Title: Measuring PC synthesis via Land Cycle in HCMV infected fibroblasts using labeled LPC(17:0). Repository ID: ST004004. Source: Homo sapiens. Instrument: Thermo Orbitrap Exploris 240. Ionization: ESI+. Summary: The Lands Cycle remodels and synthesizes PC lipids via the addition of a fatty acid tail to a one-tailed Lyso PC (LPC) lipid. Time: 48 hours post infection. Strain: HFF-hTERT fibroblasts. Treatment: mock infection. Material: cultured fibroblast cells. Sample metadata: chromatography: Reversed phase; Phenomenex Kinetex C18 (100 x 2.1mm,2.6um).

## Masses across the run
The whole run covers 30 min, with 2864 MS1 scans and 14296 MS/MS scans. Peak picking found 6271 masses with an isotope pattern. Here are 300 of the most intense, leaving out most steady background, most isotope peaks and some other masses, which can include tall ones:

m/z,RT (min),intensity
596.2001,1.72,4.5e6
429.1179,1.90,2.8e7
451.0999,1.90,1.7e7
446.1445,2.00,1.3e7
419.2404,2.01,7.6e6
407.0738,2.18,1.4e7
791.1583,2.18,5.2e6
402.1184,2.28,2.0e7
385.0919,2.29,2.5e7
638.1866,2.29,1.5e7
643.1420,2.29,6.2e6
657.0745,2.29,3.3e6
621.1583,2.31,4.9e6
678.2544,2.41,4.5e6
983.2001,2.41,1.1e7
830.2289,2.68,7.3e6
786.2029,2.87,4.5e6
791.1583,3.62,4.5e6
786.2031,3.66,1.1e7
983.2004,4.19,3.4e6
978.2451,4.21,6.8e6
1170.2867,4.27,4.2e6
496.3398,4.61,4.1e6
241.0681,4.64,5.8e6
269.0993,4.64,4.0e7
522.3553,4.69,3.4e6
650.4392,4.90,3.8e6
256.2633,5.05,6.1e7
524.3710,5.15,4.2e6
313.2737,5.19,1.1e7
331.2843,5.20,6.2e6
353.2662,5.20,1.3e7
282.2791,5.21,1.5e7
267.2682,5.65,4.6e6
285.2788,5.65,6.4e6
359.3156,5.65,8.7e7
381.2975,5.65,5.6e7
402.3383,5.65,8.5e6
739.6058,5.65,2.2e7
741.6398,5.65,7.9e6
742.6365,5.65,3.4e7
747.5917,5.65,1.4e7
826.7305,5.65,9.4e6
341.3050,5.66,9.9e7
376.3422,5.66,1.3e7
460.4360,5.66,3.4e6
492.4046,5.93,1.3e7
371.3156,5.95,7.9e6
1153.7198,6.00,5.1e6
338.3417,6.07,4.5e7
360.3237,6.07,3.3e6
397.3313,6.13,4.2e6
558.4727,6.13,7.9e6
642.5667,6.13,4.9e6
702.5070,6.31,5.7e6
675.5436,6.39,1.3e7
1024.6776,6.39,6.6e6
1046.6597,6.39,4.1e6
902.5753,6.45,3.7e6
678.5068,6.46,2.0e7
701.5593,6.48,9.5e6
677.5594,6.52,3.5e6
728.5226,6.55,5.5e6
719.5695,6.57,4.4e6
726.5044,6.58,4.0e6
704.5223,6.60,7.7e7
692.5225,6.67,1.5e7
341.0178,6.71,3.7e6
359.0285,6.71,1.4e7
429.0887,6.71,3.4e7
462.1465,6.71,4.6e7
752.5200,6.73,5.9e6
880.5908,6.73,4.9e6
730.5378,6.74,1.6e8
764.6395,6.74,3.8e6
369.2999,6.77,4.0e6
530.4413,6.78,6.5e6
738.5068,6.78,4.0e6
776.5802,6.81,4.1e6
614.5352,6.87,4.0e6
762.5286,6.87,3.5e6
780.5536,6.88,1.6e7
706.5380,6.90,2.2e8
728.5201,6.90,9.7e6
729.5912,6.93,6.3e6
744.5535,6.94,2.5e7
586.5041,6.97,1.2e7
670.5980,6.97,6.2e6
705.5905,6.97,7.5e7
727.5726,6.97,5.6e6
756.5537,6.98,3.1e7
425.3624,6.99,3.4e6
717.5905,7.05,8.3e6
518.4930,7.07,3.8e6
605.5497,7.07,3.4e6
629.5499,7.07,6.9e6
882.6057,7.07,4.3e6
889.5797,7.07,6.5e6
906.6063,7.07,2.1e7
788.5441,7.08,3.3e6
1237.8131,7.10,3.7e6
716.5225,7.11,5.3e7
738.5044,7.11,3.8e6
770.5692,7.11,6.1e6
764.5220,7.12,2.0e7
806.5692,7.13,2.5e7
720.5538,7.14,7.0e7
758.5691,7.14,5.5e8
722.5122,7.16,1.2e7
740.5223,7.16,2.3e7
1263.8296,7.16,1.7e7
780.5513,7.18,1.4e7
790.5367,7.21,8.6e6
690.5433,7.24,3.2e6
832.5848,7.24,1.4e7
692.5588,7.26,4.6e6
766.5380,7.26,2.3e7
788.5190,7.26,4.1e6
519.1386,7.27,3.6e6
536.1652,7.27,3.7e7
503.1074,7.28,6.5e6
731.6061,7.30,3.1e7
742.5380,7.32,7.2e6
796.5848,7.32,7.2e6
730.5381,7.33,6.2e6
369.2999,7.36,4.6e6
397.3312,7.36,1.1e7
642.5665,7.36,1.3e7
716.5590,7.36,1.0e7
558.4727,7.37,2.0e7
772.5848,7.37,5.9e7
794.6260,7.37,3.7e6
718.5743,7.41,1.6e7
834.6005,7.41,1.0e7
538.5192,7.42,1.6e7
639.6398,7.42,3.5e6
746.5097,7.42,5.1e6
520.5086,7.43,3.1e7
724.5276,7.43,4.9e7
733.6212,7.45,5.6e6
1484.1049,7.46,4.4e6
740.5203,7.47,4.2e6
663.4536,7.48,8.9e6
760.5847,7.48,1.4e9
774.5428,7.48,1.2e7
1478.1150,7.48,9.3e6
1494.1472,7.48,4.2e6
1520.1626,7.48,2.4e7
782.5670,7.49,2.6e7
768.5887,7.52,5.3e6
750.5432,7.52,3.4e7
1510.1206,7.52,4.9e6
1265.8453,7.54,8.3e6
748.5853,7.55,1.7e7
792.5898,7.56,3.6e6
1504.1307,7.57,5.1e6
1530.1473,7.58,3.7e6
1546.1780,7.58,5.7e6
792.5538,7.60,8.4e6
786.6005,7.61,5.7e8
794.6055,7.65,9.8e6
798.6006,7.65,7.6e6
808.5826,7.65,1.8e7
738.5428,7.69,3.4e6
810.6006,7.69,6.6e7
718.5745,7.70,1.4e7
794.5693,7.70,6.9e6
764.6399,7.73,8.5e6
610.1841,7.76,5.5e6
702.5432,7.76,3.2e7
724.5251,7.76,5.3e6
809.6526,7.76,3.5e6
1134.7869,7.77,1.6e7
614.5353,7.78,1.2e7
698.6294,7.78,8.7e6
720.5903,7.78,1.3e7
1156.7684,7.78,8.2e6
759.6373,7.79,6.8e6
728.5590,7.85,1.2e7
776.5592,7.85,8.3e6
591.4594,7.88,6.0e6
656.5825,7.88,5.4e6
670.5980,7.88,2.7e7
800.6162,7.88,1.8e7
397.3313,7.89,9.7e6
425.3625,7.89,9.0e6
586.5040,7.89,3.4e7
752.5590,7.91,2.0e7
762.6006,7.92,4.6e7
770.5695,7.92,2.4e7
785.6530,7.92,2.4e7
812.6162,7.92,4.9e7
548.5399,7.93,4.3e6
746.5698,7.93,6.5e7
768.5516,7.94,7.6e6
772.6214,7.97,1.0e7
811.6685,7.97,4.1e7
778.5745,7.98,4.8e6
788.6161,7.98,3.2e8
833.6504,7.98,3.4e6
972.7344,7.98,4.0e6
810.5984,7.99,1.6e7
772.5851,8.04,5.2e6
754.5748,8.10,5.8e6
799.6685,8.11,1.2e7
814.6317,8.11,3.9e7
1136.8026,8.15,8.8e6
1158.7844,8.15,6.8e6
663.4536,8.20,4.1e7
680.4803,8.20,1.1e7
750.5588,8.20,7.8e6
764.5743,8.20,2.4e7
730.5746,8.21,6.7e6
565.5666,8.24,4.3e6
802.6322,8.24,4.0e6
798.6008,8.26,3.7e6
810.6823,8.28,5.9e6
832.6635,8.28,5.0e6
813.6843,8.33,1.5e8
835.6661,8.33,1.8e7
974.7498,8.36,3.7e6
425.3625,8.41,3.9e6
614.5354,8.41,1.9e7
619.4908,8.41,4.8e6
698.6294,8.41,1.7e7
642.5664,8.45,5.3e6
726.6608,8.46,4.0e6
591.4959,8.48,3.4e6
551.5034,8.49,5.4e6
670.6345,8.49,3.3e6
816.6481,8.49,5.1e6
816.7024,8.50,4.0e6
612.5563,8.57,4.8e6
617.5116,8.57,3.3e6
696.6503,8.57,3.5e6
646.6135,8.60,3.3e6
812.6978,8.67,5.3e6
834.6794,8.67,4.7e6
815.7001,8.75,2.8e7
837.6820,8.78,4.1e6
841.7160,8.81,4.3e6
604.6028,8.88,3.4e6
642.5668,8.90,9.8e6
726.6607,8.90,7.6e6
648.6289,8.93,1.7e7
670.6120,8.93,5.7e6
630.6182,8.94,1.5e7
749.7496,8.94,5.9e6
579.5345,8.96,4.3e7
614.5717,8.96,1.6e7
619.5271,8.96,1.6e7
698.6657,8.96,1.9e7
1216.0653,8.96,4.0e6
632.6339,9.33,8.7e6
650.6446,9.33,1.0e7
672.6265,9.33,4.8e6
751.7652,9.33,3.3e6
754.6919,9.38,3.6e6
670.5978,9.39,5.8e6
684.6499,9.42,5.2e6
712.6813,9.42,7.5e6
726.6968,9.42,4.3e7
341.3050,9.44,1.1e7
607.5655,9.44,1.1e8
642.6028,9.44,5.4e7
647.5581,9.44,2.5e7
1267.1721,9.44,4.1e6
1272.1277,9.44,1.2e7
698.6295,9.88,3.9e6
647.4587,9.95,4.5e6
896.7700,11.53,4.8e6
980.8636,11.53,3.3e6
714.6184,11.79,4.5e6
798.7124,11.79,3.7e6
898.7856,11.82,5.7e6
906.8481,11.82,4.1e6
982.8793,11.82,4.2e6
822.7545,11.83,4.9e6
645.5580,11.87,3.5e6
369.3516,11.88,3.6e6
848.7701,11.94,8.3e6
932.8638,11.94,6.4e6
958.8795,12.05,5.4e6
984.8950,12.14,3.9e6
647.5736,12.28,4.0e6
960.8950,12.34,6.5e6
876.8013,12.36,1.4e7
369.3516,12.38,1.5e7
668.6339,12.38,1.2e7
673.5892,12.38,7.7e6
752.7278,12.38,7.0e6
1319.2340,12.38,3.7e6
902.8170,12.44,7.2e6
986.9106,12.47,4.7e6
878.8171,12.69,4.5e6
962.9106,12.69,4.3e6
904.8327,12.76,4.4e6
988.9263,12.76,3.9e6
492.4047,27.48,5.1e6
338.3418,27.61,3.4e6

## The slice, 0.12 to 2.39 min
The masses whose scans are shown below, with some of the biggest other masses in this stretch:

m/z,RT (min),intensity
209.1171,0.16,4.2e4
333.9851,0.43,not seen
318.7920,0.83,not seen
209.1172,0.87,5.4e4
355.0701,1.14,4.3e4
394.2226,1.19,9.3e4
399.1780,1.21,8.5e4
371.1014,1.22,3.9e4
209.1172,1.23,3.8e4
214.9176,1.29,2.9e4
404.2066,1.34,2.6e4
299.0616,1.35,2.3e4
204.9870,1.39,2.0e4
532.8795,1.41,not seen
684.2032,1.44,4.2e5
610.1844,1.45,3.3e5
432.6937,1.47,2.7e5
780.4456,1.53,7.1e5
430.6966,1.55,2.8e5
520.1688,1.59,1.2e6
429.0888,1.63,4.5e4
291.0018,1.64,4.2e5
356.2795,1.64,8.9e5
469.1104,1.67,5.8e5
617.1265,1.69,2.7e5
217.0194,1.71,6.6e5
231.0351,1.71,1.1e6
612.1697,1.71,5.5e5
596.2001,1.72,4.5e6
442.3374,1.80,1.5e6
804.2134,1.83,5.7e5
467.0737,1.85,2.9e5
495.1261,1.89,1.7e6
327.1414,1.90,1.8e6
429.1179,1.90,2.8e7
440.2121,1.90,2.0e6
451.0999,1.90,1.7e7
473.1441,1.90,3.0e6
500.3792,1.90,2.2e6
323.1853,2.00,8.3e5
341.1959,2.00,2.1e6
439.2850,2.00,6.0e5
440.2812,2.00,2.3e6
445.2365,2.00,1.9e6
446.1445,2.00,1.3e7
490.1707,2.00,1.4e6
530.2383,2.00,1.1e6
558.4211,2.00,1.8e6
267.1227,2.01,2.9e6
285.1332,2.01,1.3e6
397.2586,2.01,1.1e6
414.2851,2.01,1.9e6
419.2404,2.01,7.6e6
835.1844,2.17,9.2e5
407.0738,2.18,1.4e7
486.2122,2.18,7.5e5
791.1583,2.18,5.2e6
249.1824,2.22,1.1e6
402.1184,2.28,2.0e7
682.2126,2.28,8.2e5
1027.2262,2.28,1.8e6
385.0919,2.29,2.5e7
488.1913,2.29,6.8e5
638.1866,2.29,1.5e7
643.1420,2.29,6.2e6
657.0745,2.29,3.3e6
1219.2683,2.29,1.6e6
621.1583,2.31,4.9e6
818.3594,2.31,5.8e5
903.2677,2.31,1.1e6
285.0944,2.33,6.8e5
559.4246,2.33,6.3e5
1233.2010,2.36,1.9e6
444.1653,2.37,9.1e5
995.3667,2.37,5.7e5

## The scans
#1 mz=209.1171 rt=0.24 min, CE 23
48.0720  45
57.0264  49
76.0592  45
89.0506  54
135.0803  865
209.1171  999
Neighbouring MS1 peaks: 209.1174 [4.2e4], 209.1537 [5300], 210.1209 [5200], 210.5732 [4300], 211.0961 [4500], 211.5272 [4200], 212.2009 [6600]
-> Ion formula C12H17O3+; adduct and structure open. Confidence 0.99.
Peak assignments:
- m/z 135.0803 C9H11O+
- m/z 209.1171 C12H17O3+ precursor

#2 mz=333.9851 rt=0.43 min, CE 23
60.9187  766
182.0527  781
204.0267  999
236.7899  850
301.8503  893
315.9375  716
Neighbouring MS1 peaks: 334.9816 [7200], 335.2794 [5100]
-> Reads as inorganic or metal-containing ion. Confidence 0.65.

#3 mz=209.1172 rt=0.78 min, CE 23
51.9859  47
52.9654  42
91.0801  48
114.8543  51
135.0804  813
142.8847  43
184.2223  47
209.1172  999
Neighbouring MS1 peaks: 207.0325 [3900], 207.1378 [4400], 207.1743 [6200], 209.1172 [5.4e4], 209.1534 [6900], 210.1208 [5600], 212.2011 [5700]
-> Ion formula C12H17O3+; adduct and structure open. Confidence 0.96.
Peak assignments:
- m/z 135.0804 C9H11O+
- m/z 209.1172 C12H17O3+ precursor

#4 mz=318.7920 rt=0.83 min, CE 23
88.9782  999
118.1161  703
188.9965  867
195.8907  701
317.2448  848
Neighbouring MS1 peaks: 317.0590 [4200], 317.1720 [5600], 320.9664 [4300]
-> Ion formula probably C6H3Br2Cl2O+. Much of the strong signal is not assigned to this ion.

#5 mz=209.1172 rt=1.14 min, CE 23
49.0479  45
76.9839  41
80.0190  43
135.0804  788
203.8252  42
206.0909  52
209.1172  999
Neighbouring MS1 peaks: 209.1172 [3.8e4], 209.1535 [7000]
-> Ion formula C12H17O3+; adduct and structure open. Confidence 0.97.
Peak assignments:
- m/z 135.0804 C9H11O+
- m/z 209.1172 C12H17O3+ precursor

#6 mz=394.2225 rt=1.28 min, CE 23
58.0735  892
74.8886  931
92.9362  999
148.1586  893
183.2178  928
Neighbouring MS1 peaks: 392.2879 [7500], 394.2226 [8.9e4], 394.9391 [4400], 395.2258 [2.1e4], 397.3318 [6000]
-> Ion formula probably C21H32NO6+. This scan alone may not settle the call. Much of the strong signal is not assigned to this ion.

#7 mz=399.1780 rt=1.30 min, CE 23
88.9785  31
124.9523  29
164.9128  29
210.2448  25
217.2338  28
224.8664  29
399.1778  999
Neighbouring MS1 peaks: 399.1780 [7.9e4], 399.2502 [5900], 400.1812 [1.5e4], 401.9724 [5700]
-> Ion formula probably C21H28NaO6+. This ion alone may not settle the call.

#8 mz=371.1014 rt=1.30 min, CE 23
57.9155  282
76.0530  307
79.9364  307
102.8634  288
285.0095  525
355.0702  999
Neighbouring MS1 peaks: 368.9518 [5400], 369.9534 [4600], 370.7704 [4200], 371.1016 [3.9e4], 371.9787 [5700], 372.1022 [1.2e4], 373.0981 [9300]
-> Reads as siloxane background ion. This scan alone may not settle the call. Confidence 0.93.

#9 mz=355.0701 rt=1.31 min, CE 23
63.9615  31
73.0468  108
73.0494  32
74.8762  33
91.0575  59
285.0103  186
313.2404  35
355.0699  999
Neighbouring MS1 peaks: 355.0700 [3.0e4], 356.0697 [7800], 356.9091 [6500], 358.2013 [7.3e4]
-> Reads as siloxane background ion. Confidence 0.95.

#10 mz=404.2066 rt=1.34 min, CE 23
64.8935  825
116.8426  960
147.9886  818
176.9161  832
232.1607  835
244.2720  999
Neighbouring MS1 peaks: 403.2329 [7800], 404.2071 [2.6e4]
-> Ion formula probably C22H30NO6+. This scan alone may not settle the call. Much of the strong signal is not assigned to this ion.

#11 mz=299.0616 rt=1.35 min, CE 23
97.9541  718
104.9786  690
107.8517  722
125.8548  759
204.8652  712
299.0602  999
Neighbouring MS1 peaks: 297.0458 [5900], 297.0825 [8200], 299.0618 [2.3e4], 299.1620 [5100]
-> Reads as inorganic or metal-containing ion. Confidence 0.65.

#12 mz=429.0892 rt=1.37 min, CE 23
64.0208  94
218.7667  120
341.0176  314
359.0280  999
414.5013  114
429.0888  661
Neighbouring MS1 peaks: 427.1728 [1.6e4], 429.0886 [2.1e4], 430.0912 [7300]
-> Reads as siloxane background ion. This scan alone may not settle the call. Confidence 0.93.

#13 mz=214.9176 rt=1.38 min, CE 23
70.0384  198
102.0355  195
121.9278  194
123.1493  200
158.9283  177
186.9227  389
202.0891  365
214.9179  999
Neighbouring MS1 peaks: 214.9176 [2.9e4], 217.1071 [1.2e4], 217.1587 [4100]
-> Ion formula probably C5HClNaO4S+. This scan alone may not settle the call.

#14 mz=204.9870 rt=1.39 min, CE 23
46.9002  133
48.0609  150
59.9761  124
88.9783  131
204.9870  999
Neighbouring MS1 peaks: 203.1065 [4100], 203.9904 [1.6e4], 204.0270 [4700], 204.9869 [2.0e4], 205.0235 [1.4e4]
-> Reads as inorganic or metal-containing ion. Confidence 0.65.

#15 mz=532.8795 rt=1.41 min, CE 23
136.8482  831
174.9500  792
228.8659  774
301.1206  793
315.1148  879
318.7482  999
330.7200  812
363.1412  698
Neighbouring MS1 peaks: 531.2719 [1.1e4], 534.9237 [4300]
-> Reads as inorganic or metal-containing ion. Confidence 0.65.

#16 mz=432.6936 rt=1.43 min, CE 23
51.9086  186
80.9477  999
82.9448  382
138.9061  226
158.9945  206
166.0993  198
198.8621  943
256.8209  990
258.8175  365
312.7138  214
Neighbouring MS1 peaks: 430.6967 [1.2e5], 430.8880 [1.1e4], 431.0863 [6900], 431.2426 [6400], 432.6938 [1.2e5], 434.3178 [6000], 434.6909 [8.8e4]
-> Reads as inorganic or metal-containing ion. Confidence 0.80.

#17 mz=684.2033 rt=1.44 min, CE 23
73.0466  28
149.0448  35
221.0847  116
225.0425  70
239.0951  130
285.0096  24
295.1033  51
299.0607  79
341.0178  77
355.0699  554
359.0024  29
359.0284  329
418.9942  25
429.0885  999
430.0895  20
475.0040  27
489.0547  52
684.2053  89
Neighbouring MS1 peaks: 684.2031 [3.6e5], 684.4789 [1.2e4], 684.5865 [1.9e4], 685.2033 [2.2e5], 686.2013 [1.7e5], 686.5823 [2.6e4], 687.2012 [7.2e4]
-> Reads as siloxane background ion. Confidence 0.95.

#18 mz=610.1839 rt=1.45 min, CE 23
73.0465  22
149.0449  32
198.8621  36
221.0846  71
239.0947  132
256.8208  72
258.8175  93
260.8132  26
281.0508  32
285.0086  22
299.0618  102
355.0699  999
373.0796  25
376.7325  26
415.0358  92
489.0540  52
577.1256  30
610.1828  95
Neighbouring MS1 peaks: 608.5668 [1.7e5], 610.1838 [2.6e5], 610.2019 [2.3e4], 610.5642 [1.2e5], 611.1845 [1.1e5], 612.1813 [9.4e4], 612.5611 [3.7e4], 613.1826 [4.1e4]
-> Reads as siloxane background ion. Confidence 0.95.

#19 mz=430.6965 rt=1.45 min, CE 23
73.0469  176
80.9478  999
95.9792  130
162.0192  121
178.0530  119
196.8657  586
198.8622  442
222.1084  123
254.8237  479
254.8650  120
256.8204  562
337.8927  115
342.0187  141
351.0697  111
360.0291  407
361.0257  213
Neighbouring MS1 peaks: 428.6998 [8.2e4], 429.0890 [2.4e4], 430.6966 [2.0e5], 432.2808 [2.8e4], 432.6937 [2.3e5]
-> Reads as inorganic or metal-containing ion. Confidence 0.80.

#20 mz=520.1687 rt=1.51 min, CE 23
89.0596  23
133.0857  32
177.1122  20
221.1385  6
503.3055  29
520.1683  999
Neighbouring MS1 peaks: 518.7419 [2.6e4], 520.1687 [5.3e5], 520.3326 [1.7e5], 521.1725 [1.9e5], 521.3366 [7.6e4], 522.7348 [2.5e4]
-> No confident formula. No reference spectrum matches.

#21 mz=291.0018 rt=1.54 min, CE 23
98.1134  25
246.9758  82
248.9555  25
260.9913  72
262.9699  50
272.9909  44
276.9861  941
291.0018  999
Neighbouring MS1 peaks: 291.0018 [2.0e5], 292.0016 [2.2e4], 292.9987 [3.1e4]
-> Reads as inorganic or metal-containing ion. Confidence 0.80.

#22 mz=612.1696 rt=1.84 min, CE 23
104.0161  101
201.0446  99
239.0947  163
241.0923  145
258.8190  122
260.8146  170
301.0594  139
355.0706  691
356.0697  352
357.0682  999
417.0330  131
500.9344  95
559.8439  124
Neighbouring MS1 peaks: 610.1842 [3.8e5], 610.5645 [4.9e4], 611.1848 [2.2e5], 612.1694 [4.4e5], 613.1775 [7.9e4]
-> Ion formula probably C30H30NO13+. This ion alone may not settle the call.

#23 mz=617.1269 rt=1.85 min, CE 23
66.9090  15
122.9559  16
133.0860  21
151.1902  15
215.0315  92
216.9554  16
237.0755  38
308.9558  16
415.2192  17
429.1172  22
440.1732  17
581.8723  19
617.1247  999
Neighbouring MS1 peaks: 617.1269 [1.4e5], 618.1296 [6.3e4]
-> Ion formula C30H26NaO13+; adduct and structure open. Confidence 0.93.
Chance of each structure for C30H26O13 [M+Na]+:
- Tiliroside, O=C(C=Cc1ccc(O)cc1)OCC1OC(Oc2c(-c3ccc(O)cc3)oc3cc(O)cc(O)c3c2=O)C(O)C(O)C1O (0.21)
- other (0.79)
Peak assignments:
- m/z 133.0860 C6H13O3+
- m/z 215.0315 C10H8NaO4+
- m/z 237.0755 C12H13O5+
- m/z 429.1172 C22H21O9+
- m/z 617.1247 C30H26NaO13+ precursor

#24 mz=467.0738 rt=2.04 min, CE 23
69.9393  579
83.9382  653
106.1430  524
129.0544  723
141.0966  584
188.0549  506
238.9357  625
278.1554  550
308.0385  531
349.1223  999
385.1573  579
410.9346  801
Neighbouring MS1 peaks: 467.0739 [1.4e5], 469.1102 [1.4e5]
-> Ion formula probably C22H20KO9+. This ion alone may not settle the call. Much of the strong signal is not assigned to this ion.

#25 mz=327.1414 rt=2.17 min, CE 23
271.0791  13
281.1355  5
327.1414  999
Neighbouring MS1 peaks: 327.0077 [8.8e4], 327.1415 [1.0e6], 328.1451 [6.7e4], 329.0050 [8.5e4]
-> Ion formula probably C14H24NaO7+. Confidence 0.62.
Peak assignments:
- m/z 271.0791 C10H16NaO7+
- m/z 281.1355 C13H22NaO5+
- m/z 327.1414 C14H24NaO7+ precursor

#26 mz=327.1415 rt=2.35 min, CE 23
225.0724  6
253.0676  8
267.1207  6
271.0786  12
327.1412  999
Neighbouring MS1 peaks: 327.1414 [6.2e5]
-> C14H24NaO7+; most likely C14H24O7 as [M+Na]+. No structure assigned. Confidence 0.78. Class: Carboxylic acids and derivatives.
Chance of each structure for C14H24O7 [M+Na]+:
- 1,3-Dibutyl citrate, CCCCOC(=O)CC(O)(CC(=O)OCCCC)C(=O)O (0.37)
- 5-butoxy-3-butoxycarbonyl-3-hydroxy-5-oxopentanoic acid, CCCCOC(=O)CC(O)(CC(=O)O)C(=O)OCCCC (0.12)
- other (0.51)
Peak assignments:
- m/z 225.0724 C9H14NaO5+
- m/z 253.0676 C10H14NaO6+
- m/z 267.1207 C12H20NaO5+
- m/z 271.0786 C10H16NaO7+
- m/z 327.1412 C14H24NaO7+ precursor

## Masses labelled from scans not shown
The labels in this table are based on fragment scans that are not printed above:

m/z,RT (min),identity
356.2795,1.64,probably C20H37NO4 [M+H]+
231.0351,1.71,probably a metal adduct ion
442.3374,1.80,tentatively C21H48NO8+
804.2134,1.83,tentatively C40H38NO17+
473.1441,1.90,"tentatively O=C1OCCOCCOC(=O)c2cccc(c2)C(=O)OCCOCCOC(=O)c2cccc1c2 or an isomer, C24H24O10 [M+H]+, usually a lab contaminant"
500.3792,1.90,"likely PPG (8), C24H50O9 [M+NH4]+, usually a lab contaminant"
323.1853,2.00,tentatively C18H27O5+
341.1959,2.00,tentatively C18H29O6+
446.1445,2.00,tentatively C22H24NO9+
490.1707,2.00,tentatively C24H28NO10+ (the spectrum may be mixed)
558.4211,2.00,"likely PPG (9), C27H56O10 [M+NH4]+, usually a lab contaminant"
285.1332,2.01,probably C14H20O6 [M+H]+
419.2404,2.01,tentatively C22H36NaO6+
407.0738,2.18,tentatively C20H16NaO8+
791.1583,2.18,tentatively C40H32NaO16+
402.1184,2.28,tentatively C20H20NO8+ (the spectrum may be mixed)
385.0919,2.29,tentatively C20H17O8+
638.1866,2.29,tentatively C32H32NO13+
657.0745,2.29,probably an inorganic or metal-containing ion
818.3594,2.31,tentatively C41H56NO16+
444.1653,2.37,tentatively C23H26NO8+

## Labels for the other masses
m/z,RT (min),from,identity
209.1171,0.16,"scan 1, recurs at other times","C12H17O3+ (perhaps background, or a peak's tail)"
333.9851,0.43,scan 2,"probably an inorganic or metal-containing ion (not in the survey scan, so doubtful)"
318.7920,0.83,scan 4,"tentatively C6H3Br2Cl2O+ (the spectrum may be mixed) (not in the survey scan, so doubtful)"
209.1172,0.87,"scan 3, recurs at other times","C12H17O3+ (perhaps background, or a peak's tail)"
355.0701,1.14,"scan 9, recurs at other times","probably a siloxane background ion (perhaps background, or a peak's tail)"
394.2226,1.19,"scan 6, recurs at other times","tentatively C21H32NO6+ (the spectrum may be mixed) (perhaps background, or a peak's tail)"
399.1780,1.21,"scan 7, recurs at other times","tentatively C21H28NaO6+ (perhaps background, or a peak's tail)"
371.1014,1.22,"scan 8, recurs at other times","probably a siloxane background ion (perhaps background, or a peak's tail)"
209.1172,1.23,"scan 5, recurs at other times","C12H17O3+ (perhaps background, or a peak's tail)"
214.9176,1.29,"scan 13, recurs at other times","tentatively C5HClNaO4S+ (perhaps background, or a peak's tail)"
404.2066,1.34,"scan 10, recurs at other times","tentatively C22H30NO6+ (the spectrum may be mixed) (perhaps background, or a peak's tail)"
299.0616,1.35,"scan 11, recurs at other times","probably an inorganic or metal-containing ion (perhaps background, or a peak's tail)"
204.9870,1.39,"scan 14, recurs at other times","probably an inorganic or metal-containing ion (perhaps background, or a peak's tail)"
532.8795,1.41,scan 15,"probably an inorganic or metal-containing ion (not in the survey scan, so doubtful)"
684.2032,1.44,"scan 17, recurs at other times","probably a siloxane background ion (perhaps background, or a peak's tail)"
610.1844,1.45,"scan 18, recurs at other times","probably a siloxane background ion (perhaps background, or a peak's tail)"
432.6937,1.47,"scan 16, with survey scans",probably an isotope peak of 430.6966
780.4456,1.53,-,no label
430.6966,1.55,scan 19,probably an inorganic or metal-containing ion
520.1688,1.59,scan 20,no label
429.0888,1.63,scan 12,probably a siloxane background ion
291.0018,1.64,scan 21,probably an inorganic or metal-containing ion
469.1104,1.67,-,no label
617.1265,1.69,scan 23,C30H26NaO13+
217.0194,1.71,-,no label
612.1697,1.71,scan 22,tentatively C30H30NO13+
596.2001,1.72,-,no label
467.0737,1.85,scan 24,"tentatively C22H20KO9+ (the spectrum may be mixed), which with 429.1179 and 451.0999 fits [M+K]+ of C22H20O9"
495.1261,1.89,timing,"probably [M+Na]+ of the molecule that gives 473.1441 (C24H24O10), usually a lab contaminant"
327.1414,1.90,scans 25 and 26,probably C14H24O7 [M+Na]+
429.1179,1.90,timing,probably [M+H]+ of the molecule that gives 467.0737 (tentatively C22H20O9)
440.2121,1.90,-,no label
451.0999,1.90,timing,probably [M+Na]+ of the molecule that gives 467.0737 (tentatively C22H20O9)
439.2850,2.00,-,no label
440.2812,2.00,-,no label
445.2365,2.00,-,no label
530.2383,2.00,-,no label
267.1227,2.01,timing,probably [M+H-H2O]+ of the molecule that gives 285.1332 (C14H20O6)
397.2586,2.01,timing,probably [M+H]+ of the molecule that gives 419.2404 (tentatively C22H36O6)
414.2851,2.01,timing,probably [M+NH4]+ of the molecule that gives 419.2404 (tentatively C22H36O6)
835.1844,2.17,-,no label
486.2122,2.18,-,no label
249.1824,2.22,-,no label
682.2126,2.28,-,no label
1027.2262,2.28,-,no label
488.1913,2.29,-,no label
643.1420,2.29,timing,probably [M+Na]+ of the molecule that gives 638.1866 (tentatively C32H28O13)
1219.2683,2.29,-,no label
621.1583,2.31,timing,probably [M+H]+ of the molecule that gives 638.1866 (tentatively C32H28O13)
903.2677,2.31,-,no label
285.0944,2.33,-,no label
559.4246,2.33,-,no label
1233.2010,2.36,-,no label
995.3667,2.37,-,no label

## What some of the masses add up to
- At 1.85 min, 3 masses probably come from one molecule, C22H20O9: 467.0737 [M+K]+, 429.1179 [M+H]+ and 451.0999 [M+Na]+.
- At 1.90 min, 2 masses probably come from one molecule, tentatively O=C1OCCOCCOC(=O)c2cccc(c2)C(=O)OCCOCCOC(=O)c2cccc1c2 or an isomer (C24H24O10), usually a lab contaminant: 473.1441 [M+H]+ and 495.1261 [M+Na]+.
- At 2.01 min, 2 masses probably come from one molecule, C14H20O6: 285.1332 [M+H]+ and 267.1227 [M+H-H2O]+.
- At 2.01 min, 3 masses probably come from one molecule, C22H36O6: 419.2404 [M+Na]+, 397.2586 [M+H]+ and 414.2851 [M+NH4]+.
- At 2.29 min, 3 masses probably come from one molecule, C32H28O13: 638.1866 [M+NH4]+, 621.1583 [M+H]+ and 643.1420 [M+Na]+.